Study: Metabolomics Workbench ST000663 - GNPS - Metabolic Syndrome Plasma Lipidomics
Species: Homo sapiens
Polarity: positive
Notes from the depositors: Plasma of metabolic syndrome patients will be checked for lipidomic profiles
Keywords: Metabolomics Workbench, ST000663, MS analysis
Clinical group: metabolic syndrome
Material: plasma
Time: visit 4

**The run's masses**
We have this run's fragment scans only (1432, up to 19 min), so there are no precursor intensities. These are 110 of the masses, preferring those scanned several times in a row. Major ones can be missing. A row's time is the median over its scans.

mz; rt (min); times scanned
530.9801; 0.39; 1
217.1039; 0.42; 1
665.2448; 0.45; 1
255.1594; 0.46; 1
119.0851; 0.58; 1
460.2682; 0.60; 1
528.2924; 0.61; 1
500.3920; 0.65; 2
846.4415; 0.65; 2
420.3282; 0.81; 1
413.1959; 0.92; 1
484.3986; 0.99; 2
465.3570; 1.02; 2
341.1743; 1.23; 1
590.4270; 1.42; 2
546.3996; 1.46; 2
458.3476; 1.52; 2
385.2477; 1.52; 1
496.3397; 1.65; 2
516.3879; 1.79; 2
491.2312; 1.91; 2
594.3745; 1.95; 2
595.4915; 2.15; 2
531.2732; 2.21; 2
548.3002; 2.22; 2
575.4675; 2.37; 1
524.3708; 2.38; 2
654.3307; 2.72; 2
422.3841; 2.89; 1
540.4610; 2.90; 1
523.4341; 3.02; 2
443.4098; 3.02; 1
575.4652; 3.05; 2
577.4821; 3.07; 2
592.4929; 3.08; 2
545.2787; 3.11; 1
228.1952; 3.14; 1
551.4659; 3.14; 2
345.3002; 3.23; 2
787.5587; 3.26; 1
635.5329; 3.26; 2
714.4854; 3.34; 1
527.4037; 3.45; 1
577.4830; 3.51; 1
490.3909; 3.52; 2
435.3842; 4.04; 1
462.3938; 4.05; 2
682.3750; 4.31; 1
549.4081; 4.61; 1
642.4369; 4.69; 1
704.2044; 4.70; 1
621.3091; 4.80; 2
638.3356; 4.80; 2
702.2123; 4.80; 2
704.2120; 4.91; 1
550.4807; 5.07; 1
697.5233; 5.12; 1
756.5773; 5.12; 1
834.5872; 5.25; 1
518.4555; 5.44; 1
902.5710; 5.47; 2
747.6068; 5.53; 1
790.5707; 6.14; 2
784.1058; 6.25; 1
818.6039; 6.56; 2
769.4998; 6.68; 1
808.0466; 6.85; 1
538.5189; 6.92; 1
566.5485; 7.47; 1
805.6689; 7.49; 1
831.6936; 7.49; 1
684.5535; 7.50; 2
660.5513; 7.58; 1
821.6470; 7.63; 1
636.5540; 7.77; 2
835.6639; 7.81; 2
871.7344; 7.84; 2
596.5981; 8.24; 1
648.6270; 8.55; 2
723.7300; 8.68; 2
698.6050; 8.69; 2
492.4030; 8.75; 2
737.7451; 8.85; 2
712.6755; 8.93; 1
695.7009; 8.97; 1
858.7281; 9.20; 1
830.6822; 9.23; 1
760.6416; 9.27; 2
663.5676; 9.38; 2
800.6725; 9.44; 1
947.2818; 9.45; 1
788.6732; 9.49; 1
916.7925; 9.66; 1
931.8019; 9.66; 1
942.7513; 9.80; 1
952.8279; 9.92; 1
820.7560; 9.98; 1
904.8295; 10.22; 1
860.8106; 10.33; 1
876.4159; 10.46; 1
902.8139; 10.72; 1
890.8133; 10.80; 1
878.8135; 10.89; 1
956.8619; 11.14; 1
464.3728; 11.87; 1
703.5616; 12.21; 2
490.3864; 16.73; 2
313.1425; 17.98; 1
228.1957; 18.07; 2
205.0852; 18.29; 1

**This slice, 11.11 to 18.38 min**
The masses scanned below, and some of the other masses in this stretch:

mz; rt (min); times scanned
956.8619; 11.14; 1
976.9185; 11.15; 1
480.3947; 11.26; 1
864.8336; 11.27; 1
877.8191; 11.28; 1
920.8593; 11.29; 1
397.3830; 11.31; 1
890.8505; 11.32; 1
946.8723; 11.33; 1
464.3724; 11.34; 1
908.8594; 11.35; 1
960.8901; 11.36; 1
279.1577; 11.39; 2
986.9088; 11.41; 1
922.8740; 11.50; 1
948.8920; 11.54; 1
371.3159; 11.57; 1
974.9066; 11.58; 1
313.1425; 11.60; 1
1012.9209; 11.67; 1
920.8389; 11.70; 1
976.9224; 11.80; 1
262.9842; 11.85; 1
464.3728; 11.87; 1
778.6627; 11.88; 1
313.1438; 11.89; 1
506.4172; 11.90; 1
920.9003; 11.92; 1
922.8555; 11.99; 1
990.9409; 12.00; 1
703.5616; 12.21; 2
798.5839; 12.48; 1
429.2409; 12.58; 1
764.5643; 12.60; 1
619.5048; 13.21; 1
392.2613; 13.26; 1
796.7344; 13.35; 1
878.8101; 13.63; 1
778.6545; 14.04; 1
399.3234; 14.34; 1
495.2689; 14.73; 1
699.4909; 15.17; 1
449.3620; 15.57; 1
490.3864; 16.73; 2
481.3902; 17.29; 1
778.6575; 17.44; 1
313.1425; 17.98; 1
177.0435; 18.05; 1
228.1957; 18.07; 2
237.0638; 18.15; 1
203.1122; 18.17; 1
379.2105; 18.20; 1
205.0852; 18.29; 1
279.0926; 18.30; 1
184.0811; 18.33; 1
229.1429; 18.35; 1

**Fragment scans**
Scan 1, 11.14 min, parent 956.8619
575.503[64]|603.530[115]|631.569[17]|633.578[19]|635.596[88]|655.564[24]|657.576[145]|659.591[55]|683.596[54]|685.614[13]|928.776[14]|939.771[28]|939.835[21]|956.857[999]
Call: Level 3: TG 58:4 | C61H110O6 | [M+NH4]+.
Peak assignments: 575.503 C37H67O4+; 631.569 C41H75O4+; 633.578 C41H77O4+; 635.596 C41H79O4+; 655.564 C43H75O4+; 683.596 C45H79O4+; 685.614 C45H81O4+; 939.835 C61H111O6+ (loss of NH3); 956.857 C61H114NO6+ precursor

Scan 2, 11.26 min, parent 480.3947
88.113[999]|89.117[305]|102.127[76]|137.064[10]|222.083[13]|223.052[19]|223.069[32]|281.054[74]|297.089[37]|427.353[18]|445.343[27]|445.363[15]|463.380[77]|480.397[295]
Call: By mass alone: 102.127 C6H16N+, 88.113 C5H14N+. No confident formula. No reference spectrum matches.

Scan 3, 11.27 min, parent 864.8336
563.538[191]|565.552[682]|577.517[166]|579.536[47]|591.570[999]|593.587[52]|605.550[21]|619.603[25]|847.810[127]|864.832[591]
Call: Tentative composition C55H110NO5+.
Peak assignments: 563.538 C37H71O3+; 565.552 C37H73O3+; 579.536 C37H71O4+; 591.570 C39H75O3+; 593.587 C39H77O3+; 847.810 C55H107O5+ (loss of NH3); 864.832 C55H110NO5+ precursor

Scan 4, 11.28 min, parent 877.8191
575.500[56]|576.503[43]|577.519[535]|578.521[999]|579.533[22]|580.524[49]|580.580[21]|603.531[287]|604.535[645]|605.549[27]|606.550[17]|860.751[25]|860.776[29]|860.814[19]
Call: Tentative composition C56H109O6+. Another ion of the same compound would help confirm this.

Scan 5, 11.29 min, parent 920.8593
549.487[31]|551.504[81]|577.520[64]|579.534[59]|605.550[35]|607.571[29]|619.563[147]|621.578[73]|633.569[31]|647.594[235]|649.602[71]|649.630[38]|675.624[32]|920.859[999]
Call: The ion is C58H114NO6+. (p = 1.00). Likely class: Glycerolipids.
Peak assignments: 549.487 C35H65O4+; 551.504 C35H67O4+; 577.520 C37H69O4+; 579.534 C37H71O4+; 605.550 C39H73O4+; 619.563 C40H75O4+; 621.578 C40H77O4+; 633.569 C40H75NO4+•; 647.594 C42H79O4+; 675.624 C44H83O4+; 920.859 C58H114NO6+ precursor

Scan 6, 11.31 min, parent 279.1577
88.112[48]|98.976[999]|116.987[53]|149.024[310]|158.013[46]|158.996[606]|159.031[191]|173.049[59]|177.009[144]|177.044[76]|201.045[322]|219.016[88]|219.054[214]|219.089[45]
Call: Reads as calcium adduct ion (CaC10H27N2O4+). (p = 0.73)

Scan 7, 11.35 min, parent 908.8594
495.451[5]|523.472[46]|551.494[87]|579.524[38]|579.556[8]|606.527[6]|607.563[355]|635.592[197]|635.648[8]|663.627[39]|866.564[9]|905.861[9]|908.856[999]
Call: Precursor ion composition C57H114NO6+; no structure assigned.
Peak assignments: 523.472 C33H63O4+; 607.563 C39H75O4+; 663.627 C43H83O4+; 908.856 C57H114NO6+ precursor

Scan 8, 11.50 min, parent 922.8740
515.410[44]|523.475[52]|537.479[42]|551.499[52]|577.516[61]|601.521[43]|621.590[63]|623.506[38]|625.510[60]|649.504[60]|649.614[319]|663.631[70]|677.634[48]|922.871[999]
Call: triacylglycerol; TG 55:0; C58H112O6; [M+NH4]+. Only the total of carbons and double bonds is known.
Peak assignments: 523.475 C33H63O4+; 649.614 C42H81O4+; 663.631 C43H83O4+; 922.871 C58H116NO6+ precursor

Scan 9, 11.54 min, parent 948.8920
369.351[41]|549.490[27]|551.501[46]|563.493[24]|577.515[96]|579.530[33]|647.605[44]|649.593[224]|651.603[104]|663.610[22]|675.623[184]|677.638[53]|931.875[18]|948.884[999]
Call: [M+NH4]+ of TG 57:1, C60H114O6 (rule-based lipid annotation).
Peak assignments: 369.351 C27H45+; 549.490 C35H65O4+; 551.501 C35H67O4+; 563.493 C35H65NO4+•; 577.515 C37H69O4+; 579.530 C37H71O4+; 931.875 C60H115O6+ (loss of NH3)

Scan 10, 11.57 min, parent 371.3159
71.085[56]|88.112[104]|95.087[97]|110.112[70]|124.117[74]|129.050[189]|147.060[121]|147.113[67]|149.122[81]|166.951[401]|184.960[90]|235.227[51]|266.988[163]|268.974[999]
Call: By mass alone: 95.087 C7H11+, 88.112 C5H14N+, 71.085 C5H11+. No confident formula. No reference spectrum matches.

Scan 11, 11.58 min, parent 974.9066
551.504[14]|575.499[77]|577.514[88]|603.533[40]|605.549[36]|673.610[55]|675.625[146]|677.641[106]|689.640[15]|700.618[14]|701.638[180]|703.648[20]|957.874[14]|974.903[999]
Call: [M+NH4]+ of TG 59:2, C62H116O6 (rule-based lipid annotation). Sum composition; the individual chains are not resolved.
Peak assignments: 551.504 C35H67O4+; 603.533 C39H71O4+; 605.549 C39H73O4+; 673.610 C44H81O4+; 675.625 C44H83O4+; 677.641 C44H85O4+; 689.640 C45H85O4+; 703.648 C45H85NO4+•; 974.903 C62H120NO6+ precursor

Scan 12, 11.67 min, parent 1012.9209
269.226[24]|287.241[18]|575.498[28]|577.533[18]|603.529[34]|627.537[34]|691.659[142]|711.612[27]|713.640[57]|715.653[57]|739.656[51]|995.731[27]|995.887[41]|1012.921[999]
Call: The ion is C65H122NO6+. (p = 0.92).
Peak assignments: 269.226 C20H29+; 627.537 C41H71O4+; 691.659 C45H87O4+; 711.612 C46H81NO4+•; 713.640 C47H85O4+; 739.656 C49H87O4+; 1012.921 C65H122NO6+ precursor

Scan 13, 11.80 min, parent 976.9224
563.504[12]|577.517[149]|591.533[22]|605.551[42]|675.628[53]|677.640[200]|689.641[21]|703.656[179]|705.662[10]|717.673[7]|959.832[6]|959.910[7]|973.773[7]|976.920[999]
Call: [M+NH4]+ of TG 59:1, C62H118O6 (rule-based lipid annotation). Sum composition; the individual chains are not resolved.
Peak assignments: 563.504 C36H67O4+; 577.517 C37H69O4+; 591.533 C38H71O4+; 605.551 C39H73O4+; 675.628 C44H83O4+; 677.640 C44H85O4+; 689.641 C45H85O4+; 703.656 C46H87O4+; 976.920 C62H122NO6+ precursor

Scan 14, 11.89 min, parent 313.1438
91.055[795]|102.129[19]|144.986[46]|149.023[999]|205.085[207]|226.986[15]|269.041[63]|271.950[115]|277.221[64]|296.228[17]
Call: Likely Benzyl butyl phthalate, CCCCOC(=O)c1ccccc1C(=O)OCc1ccccc1 or a close isomer (C19H20O4, [M+H]+). (p = 0.80). Likely class: Benzene and substituted derivatives.
Chance of each structure for C19H20O4 [M+H]+: Benzyl butyl phthalate, CCCCOC(=O)c1ccccc1C(=O)OCc1ccccc1 (0.44); something else (0.56)
Peak assignments: 91.055 C7H7+; 149.023 C8H5O3+; 205.085 C12H13O3+

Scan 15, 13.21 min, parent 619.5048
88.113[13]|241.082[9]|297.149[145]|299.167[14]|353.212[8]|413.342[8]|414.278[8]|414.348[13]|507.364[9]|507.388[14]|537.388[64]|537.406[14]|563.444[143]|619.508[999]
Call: Neutral losses: C4H8 to 563.444. By mass alone: 88.113 C5H14N+. No confident formula. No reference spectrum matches.

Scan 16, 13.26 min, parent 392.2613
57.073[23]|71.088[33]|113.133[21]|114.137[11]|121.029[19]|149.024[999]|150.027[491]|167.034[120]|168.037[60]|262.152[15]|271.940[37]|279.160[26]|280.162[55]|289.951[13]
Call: Tentative composition C19H38NO7+. This spectrum alone may not be enough to confirm it. (p = 0.60).
Peak assignments: 149.024 C8H5O3+; 167.034 C8H7O4+

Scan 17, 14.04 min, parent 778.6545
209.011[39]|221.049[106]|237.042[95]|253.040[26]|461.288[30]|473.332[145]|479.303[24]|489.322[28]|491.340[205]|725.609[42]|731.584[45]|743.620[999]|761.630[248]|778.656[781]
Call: Neutral losses: NH3 to 761.630, H2O + NH3 to 743.620. No confident formula. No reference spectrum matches.

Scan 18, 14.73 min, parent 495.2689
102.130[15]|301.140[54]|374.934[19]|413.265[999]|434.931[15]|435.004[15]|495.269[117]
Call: Candidate ion formulas, none certain: C23H44O9P+, score 0.14. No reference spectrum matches.

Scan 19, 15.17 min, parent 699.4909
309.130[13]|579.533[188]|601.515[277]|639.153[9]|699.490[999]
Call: A weak lead: PA 34:0, C37H73O8P, [M+Na]+. (p = 0.70).
Peak assignments: 579.533 C35H72NaO4+; 601.515 C37H70NaO4+ (loss of H3PO4); 699.490 C37H73NaO8P+ precursor

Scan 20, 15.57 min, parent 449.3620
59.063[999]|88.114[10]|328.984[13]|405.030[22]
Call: Tentative composition C28H49O4+.

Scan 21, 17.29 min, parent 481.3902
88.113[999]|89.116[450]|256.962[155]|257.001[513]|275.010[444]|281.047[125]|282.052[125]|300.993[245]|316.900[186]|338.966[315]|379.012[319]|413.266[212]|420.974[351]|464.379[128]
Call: By mass alone: 88.113 C5H14N+. No confident formula. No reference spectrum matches.

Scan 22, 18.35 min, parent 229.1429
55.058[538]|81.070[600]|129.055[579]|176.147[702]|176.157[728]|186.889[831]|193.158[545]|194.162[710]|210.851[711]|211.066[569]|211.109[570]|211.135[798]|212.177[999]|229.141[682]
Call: Tentative composition C12H21O4+. Much of the strong signal is not assigned to this ion.

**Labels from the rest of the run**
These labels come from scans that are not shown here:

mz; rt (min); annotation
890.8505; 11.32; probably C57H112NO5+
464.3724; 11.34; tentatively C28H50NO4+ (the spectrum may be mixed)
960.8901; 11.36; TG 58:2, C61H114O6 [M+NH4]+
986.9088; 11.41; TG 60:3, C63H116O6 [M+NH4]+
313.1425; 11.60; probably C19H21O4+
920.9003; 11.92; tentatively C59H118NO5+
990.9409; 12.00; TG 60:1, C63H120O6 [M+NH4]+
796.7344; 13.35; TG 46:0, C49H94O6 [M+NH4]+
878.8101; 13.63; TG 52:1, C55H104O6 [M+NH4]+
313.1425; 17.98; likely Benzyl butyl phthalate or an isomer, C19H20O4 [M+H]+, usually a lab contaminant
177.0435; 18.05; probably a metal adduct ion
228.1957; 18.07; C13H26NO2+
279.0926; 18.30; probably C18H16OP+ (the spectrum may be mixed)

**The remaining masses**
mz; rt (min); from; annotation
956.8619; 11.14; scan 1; TG 58:4, C61H110O6 [M+NH4]+
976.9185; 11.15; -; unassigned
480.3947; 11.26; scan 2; unassigned
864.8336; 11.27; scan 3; tentatively C55H110NO5+
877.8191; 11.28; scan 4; tentatively C56H109O6+
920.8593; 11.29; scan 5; C58H114NO6+
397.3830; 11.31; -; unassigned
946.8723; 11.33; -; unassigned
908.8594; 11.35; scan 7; C57H114NO6+
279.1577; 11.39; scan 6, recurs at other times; probably a calcium adduct ion (perhaps background, or a peak's tail)
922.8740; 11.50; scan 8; TG 55:0, C58H112O6 [M+NH4]+
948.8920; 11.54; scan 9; TG 57:1, C60H114O6 [M+NH4]+
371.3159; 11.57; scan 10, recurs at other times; unassigned (perhaps background, or a peak's tail)
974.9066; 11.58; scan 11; TG 59:2, C62H116O6 [M+NH4]+
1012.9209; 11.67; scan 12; C65H122NO6+
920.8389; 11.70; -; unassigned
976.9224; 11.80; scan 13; TG 59:1, C62H118O6 [M+NH4]+
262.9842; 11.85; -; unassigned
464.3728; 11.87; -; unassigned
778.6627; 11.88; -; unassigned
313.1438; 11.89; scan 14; likely Benzyl butyl phthalate or an isomer, C19H20O4 [M+H]+, usually a lab contaminant
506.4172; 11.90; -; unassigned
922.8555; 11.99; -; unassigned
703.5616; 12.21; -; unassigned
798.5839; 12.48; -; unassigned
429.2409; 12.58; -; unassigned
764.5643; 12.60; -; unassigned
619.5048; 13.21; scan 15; unassigned
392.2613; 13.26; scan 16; tentatively C19H38NO7+
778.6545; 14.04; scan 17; unassigned
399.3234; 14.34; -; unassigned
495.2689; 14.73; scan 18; unassigned
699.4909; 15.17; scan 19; tentatively PA 34:0, C37H73O8P [M+Na]+
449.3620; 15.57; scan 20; tentatively C28H49O4+
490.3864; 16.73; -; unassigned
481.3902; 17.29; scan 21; unassigned
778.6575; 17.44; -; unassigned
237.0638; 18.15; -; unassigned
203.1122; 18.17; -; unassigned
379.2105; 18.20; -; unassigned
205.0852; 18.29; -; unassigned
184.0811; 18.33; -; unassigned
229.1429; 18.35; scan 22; tentatively C12H21O4+ (the spectrum may be mixed)